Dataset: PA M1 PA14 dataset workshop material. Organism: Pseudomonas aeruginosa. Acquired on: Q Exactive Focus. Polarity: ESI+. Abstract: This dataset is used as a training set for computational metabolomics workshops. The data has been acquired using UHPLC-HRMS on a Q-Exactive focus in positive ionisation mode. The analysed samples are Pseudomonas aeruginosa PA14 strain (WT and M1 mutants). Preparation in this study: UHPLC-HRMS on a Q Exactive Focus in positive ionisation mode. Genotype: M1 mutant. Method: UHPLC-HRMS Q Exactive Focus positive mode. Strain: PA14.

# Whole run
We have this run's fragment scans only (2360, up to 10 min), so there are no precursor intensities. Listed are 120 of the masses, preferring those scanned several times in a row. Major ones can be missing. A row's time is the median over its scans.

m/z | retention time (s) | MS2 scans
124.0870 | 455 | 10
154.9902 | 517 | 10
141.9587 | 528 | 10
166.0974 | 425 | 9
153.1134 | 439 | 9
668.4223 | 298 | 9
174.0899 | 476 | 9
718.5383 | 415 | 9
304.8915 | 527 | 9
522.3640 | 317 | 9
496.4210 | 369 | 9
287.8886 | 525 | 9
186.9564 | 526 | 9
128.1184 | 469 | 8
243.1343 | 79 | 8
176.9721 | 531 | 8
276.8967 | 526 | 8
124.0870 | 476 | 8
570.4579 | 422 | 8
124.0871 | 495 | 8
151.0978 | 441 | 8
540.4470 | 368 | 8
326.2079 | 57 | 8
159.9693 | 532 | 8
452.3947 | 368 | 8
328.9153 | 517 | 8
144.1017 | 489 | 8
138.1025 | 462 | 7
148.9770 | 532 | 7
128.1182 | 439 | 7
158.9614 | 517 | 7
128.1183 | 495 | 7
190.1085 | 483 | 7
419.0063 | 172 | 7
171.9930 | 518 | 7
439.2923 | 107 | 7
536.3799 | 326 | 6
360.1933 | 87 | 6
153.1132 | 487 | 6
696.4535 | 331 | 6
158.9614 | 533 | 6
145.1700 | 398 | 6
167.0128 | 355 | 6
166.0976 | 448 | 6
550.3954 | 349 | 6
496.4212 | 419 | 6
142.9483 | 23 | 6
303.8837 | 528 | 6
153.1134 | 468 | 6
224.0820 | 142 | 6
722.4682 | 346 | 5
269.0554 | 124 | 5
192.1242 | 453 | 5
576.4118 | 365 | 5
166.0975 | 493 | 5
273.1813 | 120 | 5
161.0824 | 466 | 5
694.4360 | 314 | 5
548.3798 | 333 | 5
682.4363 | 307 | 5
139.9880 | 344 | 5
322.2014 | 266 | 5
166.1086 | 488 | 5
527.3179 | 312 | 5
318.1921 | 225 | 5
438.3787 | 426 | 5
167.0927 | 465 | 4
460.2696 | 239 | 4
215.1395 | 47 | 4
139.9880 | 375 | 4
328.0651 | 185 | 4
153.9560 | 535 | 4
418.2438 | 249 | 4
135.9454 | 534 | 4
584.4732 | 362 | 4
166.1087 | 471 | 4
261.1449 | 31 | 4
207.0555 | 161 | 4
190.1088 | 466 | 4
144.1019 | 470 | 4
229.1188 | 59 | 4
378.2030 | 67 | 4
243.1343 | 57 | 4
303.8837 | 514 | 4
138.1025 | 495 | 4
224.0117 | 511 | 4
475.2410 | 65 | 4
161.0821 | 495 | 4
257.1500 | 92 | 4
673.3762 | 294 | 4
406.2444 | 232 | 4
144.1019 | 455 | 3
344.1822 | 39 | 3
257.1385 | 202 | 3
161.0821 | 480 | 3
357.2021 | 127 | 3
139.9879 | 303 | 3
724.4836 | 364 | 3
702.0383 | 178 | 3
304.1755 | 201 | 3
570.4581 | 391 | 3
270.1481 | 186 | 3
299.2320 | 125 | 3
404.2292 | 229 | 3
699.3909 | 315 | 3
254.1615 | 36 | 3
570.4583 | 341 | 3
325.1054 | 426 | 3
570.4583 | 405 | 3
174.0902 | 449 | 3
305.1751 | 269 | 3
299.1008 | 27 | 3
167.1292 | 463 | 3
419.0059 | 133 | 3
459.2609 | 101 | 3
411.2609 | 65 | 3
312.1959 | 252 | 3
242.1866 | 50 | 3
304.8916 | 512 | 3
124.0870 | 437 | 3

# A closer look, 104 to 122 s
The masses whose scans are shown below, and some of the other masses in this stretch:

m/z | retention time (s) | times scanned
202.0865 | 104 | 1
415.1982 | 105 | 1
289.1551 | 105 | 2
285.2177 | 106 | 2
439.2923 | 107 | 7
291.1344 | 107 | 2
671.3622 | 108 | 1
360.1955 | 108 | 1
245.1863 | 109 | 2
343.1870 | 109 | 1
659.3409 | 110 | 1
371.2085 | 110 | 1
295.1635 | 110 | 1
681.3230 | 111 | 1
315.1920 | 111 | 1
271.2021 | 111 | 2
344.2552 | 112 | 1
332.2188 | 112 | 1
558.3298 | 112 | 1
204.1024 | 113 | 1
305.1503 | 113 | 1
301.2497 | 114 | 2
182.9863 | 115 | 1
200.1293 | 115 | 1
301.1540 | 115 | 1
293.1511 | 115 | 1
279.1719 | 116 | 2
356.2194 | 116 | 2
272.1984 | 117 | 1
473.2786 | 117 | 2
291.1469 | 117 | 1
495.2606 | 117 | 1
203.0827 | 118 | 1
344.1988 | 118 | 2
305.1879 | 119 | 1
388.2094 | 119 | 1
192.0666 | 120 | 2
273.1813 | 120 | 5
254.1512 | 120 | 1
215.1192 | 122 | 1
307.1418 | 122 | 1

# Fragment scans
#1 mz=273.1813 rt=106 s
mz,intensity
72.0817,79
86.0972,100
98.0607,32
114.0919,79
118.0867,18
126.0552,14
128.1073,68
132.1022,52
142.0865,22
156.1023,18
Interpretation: Ion C13H25N2O4+, likely [M+H]+ of C13H24N2O4; structure open. (p = 1.00).
Possible structures for C13H24N2O4 [M+H]+ (probability): CC(=O)NC(CC(C)C)C(=O)NC(C(=O)O)C(C)C: 5% | CCC(C)C(NC(C)=O)C(=O)NC(C(=O)O)C(C)C (in silico): 5% | CC(=O)NC(C(=O)NC(CC(C)C)C(=O)O)C(C)C: 4% | none of these: 86%
Assigned peaks: 72.0817: C4H10N+ | 86.0972: C5H12N+ (C8H13NO4 lost) | 98.0607: C5H8NO+ (C8H17NO3 lost) | 114.0919: C6H12NO+ (C7H13NO3 lost) | 118.0867: C5H12NO2+ (C8H13NO2 lost) | 126.0552: C6H8NO2+ (C7H17NO2 lost) | 128.1073: C7H14NO+ (C6H11NO3 lost) | 132.1022: C6H14NO2+ (C7H11NO2 lost) | 142.0865: C7H12NO2+ (C6H13NO2 lost) | 156.1023: C8H14NO2+ (C5H11NO2 lost)

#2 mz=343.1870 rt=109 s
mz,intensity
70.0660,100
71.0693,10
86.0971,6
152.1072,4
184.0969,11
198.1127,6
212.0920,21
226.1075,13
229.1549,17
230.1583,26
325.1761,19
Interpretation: Ion formula probably C16H27N2O6+. (p = 0.85). Likely class: Carboxylic acids and derivatives.
Assigned peaks: 70.0660: C4H8N+ | 86.0971: C5H12N+ | 152.1072: C9H14NO+ (C7H13NO5 lost) | 184.0969: C9H14NO3+ (C7H13NO3 lost) | 198.1127: C10H16NO3+ (C6H11NO3 lost) | 212.0920: C10H14NO4+ (C6H13NO2 lost) | 226.1075: C11H16NO4+ (C5H11NO2 lost) | 229.1549: C11H21N2O3+ (C5H6O3 lost) | 325.1761: C16H25N2O5+ (H2O lost)

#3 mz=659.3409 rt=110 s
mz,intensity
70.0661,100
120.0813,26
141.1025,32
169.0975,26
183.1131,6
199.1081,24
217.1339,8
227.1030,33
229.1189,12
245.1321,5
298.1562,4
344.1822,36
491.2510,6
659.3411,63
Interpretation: Ion C32H47N6O9+, likely [M+H]+ of C32H46N6O9; structure open. (p = 1.00). Likely class: Carboxylic acids and derivatives.
Possible structures for C32H46N6O9 [M+H]+ (probability): CC(N)C(=O)N1CCCC1C(=O)NC(Cc1ccccc1)C(=O)N1CCCC1C(=O)NC(CCC(=O)O)C(=O)NC(C(=O)O)C(C)C (in silico): 24% | none of these: 76%
Assigned peaks: 70.0661: C4H8N+ | 120.0813: C8H10N+ | 141.1025: C7H13N2O+ | 169.0975: C8H13N2O2+ | 183.1131: C9H15N2O2+ | 199.1081: C9H15N2O3+ | 217.1339: C13H17N2O+ | 227.1030: C10H15N2O4+ | 229.1189: C10H17N2O4+ | 298.1562: C17H20N3O2+ | 344.1822: C15H26N3O6+ | 491.2510: C24H35N4O7+ (C8H12N2O2 lost) | 659.3411: C32H47N6O9+ (precursor)

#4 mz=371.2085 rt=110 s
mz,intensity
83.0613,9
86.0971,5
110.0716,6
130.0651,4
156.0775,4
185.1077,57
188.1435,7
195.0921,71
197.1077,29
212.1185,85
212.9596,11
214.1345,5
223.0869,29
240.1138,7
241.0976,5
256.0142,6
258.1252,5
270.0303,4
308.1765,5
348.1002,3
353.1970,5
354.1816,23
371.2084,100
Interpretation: Ion C20H27N4O3+, likely [M+H]+ of C20H26N4O3; structure open. (p = 0.93). Likely class: Carboxylic acids and derivatives.
Assigned peaks: 83.0613: C4H7N2+ | 86.0971: C5H12N+ | 110.0716: C5H8N3+ | 130.0651: C9H8N+ | 156.0775: C6H10N3O2+ | 185.1077: C12H13N2+ (C8H14N2O3 lost) | 188.1435: C13H18N+ (C7H9N3O3 lost) | 195.0921: C13H11N2+ (C7H16N2O3 lost) | 197.1077: C13H13N2+ (C7H14N2O3 lost) | 212.1185: C13H14N3+ (C7H13NO3 lost) | 214.1345: C13H16N3+ (C7H11NO3 lost) | 223.0869: C14H11N2O+ (C6H16N2O2 lost) | 240.1138: C14H14N3O+ (C6H13NO2 lost) | 241.0976: C14H13N2O2+ (C6H14N2O lost) | 258.1252: C14H16N3O2+ (C6H11NO lost) | 308.1765: C19H22N3O+ (CH5NO2 lost) | 353.1970: C20H25N4O2+ (H2O lost) | 354.1816: C20H24N3O3+ (NH3 lost) | 371.2084: C20H27N4O3+ (precursor)

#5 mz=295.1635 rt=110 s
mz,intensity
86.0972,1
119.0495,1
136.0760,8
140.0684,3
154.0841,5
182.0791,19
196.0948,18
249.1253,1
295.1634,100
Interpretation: Ion C13H24N2NaO4+, likely [M+Na]+ of C13H24N2O4; structure open. (p = 0.98).
Assigned peaks: 86.0972: C5H12N+ | 119.0495: C8H7O+ | 136.0760: C8H10NO+ | 140.0684: C5H11NNaO2+ (C8H13NO2 lost) | 154.0841: C6H13NNaO2+ (C7H11NO2 lost) | 182.0791: C7H13NNaO3+ (C6H11NO lost) | 196.0948: C8H15NNaO3+ (C5H9NO lost) | 295.1634: C13H24N2NaO4+ (precursor)

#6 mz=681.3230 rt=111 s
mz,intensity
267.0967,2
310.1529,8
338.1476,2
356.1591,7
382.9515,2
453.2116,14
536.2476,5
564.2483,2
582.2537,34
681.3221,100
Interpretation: Appears at about the same time as scan 3, and together they fit one molecule, C32H46N6O9, as [M+H]+ there and [M+Na]+ here. So this ion is probably C32H46N6NaO9+.
Assigned peaks: 356.1591: C17H23N3NaO4+ | 582.2537: C27H37N5NaO8+ (C5H9NO lost) | 681.3221: C32H46N6NaO9+ (precursor)

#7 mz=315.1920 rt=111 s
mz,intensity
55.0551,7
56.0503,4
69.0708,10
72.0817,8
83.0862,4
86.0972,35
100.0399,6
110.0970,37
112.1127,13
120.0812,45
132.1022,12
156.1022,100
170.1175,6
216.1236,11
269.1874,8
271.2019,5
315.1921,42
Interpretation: Ion C15H27N2O5+, likely [M+H]+ of C15H26N2O5; structure open. (p = 0.96). Likely class: Carboxylic acids and derivatives.
Assigned peaks: 55.0551: C4H7+ | 56.0503: C3H6N+ | 69.0708: C5H9+ | 72.0817: C4H10N+ | 83.0862: C6H11+ | 86.0972: C5H12N+ | 100.0399: C4H6NO2+ | 110.0970: C7H12N+ | 112.1127: C7H14N+ | 120.0812: C8H10N+ (C7H17NO5 lost) | 132.1022: C6H14NO2+ (C9H13NO3 lost) | 156.1022: C8H14NO2+ (C7H13NO3 lost) | 170.1175: C9H16NO2+ (C6H11NO3 lost) | 216.1236: C10H18NO4+ (C5H9NO lost) | 269.1874: C14H25N2O3+ (CH2O2 lost) | 271.2019: C14H27N2O3+ (CO2 lost) | 315.1921: C15H27N2O5+ (precursor)

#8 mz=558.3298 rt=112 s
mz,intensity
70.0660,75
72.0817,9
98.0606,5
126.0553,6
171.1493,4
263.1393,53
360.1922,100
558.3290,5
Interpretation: Likely CC(C)C(N)C(=O)NC(C(=O)N1CCCC1C(=O)N1CCCC1C(=O)NC(Cc1ccccc1)C(=O)O)C(C)C or a close isomer (C29H43N5O6, [M+H]+). (p = 0.78). Likely class: Polypeptides.
Assigned peaks: 70.0660: C4H8N+ | 72.0817: C4H10N+ | 98.0606: C5H8NO+ | 126.0553: C6H8NO2+ | 171.1493: C9H19N2O+ | 263.1393: C14H19N2O3+ | 360.1922: C19H26N3O4+ (C10H18N2O2 lost) | 558.3290: C29H44N5O6+ (precursor)

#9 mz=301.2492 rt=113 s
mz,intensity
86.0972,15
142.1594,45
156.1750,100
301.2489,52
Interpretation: Ion C16H33N2O3+, likely [M+H]+ of C16H32N2O3; structure open. (p = 0.98).
Possible structures for C16H32N2O3 [M+H]+ (probability): CCCCCCCCCNCC(=O)NC(C(=O)O)C(C)C: 16% | none of these: 84%
Assigned peaks: 86.0972: C5H12N+ | 142.1594: C9H20N+ (C7H13NO3 lost) | 156.1750: C10H22N+ (C6H11NO3 lost) | 301.2489: C16H33N2O3+ (precursor)

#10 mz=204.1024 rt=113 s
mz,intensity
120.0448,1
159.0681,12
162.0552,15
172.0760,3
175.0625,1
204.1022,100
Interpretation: Ion C12H14NO2+, likely [M+H]+ of C12H13NO2; structure open. (p = 0.94).
Assigned peaks: 120.0448: C7H6NO+ (C5H8O lost) | 159.0681: C10H9NO+• | 162.0552: C9H8NO2+ (C3H6 lost) | 172.0760: C11H10NO+ (CH4O lost) | 204.1022: C12H14NO2+ (precursor)

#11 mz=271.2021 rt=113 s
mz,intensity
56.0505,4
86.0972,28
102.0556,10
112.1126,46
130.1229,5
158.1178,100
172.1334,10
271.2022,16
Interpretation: Ion C14H27N2O3+, likely [M+H]+ of C14H26N2O3; structure open. (p = 0.97).
Possible structures for C14H26N2O3 [M+H]+ (probability): CC(C)CC(NC(C)C(=O)NC1CCCC1)C(=O)O: 45% | CC(C)CC(NC(C)C(=O)N1CCCCC1)C(=O)O: 19% | none of these: 36%
Assigned peaks: 56.0505: C3H6N+ | 86.0972: C5H12N+ (C9H15NO3 lost) | 102.0556: C4H8NO2+ (C10H19NO lost) | 112.1126: C7H14N+ (C7H13NO3 lost) | 130.1229: C7H16NO+ (C7H11NO2 lost) | 158.1178: C8H16NO2+ (C6H11NO lost) | 172.1334: C9H18NO2+ (C5H9NO lost) | 271.2022: C14H27N2O3+ (precursor)

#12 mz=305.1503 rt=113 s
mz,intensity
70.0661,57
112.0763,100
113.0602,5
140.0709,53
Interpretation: Ion C16H21N2O4+, likely [M+H]+ of C16H20N2O4; structure open. (p = 0.98). Likely class: Carboxylic acids and derivatives.
Possible structures for C16H20N2O4 [M+H]+ (probability): CC(=O)N1CCCC1C(=O)NC(Cc1ccccc1)C(=O)O: 19% | CC(=O)NC(Cc1ccccc1)C(=O)N1CCCC1C(=O)O: 5% | none of these: 76%
Assigned peaks: 70.0661: C4H8N+ | 112.0763: C6H10NO+ (C10H11NO3 lost) | 113.0602: C6H9O2+ (C10H12N2O2 lost) | 140.0709: C7H10NO2+ (C9H11NO2 lost)

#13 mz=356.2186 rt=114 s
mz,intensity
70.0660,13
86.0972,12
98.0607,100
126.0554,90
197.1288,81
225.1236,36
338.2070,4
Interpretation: Ion C17H30N3O5+, likely [M+H]+ of C17H29N3O5; structure open. (p = 0.99).
Possible structures for C17H29N3O5 [M+H]+ (probability): CC(C)CC(NC(=O)C(NC(=O)C1CCCN1C=O)C(C)C)C(=O)O (in silico): 13% | CCC(C)C(NC(=O)C(NC(=O)C1CCCN1C=O)C(C)C)C(=O)O (in silico): 10% | none of these: 77%
Assigned peaks: 70.0660: C4H8N+ | 86.0972: C5H12N+ | 98.0607: C5H8NO+ | 126.0554: C6H8NO2+ | 197.1288: C10H17N2O2+ (C7H13NO3 lost) | 225.1236: C11H17N2O3+ (C6H13NO2 lost)

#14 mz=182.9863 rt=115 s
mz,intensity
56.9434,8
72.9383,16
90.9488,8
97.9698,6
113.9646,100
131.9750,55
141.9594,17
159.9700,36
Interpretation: Reads as inorganic or metal-containing ion. (p = 0.80)

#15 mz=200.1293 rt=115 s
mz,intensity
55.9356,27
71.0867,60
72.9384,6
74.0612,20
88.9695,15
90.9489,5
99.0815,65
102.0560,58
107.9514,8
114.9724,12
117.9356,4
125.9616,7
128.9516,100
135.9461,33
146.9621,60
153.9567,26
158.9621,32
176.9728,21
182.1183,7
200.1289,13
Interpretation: Ion C10H18NO3+, likely [M+H]+ of C10H17NO3; structure open. Some main peaks are unassigned, so the spectrum may be mixed.

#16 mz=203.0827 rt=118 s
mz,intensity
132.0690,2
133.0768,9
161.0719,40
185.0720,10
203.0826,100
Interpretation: Ion C11H11N2O2+, likely [M+H]+ of C11H10N2O2; structure open. (p = 0.82).
Assigned peaks: 133.0768: C8H9N2+ (C3H2O2 lost) | 161.0719: C9H9N2O+ (C2H2O lost) | 185.0720: C11H9N2O+ (H2O lost) | 203.0826: C11H11N2O2+ (precursor)

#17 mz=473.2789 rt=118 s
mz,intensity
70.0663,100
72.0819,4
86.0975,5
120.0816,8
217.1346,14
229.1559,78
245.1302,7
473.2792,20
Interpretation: Ion formula C25H37N4O5+; adduct and structure open.

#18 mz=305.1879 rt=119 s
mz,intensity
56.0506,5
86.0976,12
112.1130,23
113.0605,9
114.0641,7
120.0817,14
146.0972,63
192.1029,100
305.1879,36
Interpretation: Ion C17H25N2O3+, likely [M+H]+ of C17H24N2O3; structure open. (p = 0.76).
Assigned peaks: 56.0506: C3H6N+ | 86.0976: C5H12N+ | 112.1130: C7H14N+ (C10H11NO3 lost) | 113.0605: C6H9O2+ (C11H16N2O lost) | 120.0817: C8H10N+ (C9H15NO3 lost) | 146.0972: C10H12N+ (C7H13NO3 lost) | 192.1029: C11H14NO2+ (C6H11NO lost) | 305.1879: C17H25N2O3+ (precursor)

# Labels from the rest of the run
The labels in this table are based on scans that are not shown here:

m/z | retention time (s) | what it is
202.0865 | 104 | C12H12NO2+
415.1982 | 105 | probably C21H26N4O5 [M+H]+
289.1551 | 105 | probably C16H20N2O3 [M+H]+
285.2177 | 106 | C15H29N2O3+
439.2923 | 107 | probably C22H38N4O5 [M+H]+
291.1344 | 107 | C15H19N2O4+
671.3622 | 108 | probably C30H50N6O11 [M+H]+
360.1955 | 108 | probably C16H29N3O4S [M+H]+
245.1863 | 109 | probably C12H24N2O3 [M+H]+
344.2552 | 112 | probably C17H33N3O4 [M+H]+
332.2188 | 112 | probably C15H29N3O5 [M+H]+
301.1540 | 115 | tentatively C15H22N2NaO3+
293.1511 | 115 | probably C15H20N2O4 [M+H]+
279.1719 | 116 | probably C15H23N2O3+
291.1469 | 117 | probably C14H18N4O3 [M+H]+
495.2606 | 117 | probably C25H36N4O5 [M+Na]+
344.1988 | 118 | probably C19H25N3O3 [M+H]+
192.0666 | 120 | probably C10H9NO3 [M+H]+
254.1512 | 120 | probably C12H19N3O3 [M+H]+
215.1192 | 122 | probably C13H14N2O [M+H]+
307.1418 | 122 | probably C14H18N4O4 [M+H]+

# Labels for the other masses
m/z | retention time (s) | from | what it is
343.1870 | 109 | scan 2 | tentatively C16H27N2O6+
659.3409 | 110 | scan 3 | probably C32H46N6O9 [M+H]+
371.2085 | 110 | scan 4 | probably C20H26N4O3 [M+H]+
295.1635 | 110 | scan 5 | probably C13H24N2O4 [M+Na]+
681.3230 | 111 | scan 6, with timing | probably [M+Na]+ of the molecule that gives 659.3409 (C32H46N6O9)
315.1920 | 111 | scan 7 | probably C15H26N2O5 [M+H]+
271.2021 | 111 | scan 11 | probably C14H26N2O3 [M+H]+
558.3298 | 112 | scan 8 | likely CC(C)C(N)C(=O)NC(C(=O)N1CCCC1C(=O)N1CCCC1C(=O)NC(Cc1ccccc1)C(=O)O)C(C)C or an isomer, C29H43N5O6 [M+H]+
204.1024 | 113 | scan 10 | probably C12H13NO2 [M+H]+
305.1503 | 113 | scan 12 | probably C16H20N2O4 [M+H]+
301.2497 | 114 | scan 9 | probably C16H32N2O3 [M+H]+
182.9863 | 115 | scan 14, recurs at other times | probably an inorganic or metal-containing ion (perhaps background, or a peak's tail)
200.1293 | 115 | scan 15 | probably C10H17NO3 [M+H]+ (the spectrum may be mixed)
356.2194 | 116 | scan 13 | probably C17H29N3O5 [M+H]+
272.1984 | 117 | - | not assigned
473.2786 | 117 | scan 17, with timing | probably [M+H]+ of the molecule that gives 495.2606 (C25H36N4O5)
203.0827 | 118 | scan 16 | probably C11H10N2O2 [M+H]+
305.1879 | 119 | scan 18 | probably C17H24N2O3 [M+H]+
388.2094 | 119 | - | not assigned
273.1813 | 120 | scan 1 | probably C13H24N2O4 [M+H]+

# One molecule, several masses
- At 110 s, 2 masses probably come from one molecule, C32H46N6O9: 659.3409 [M+H]+ and 681.3230 [M+Na]+.
- At 117 s, 2 masses probably come from one molecule, C25H36N4O5: 495.2606 [M+Na]+ and 473.2786 [M+H]+.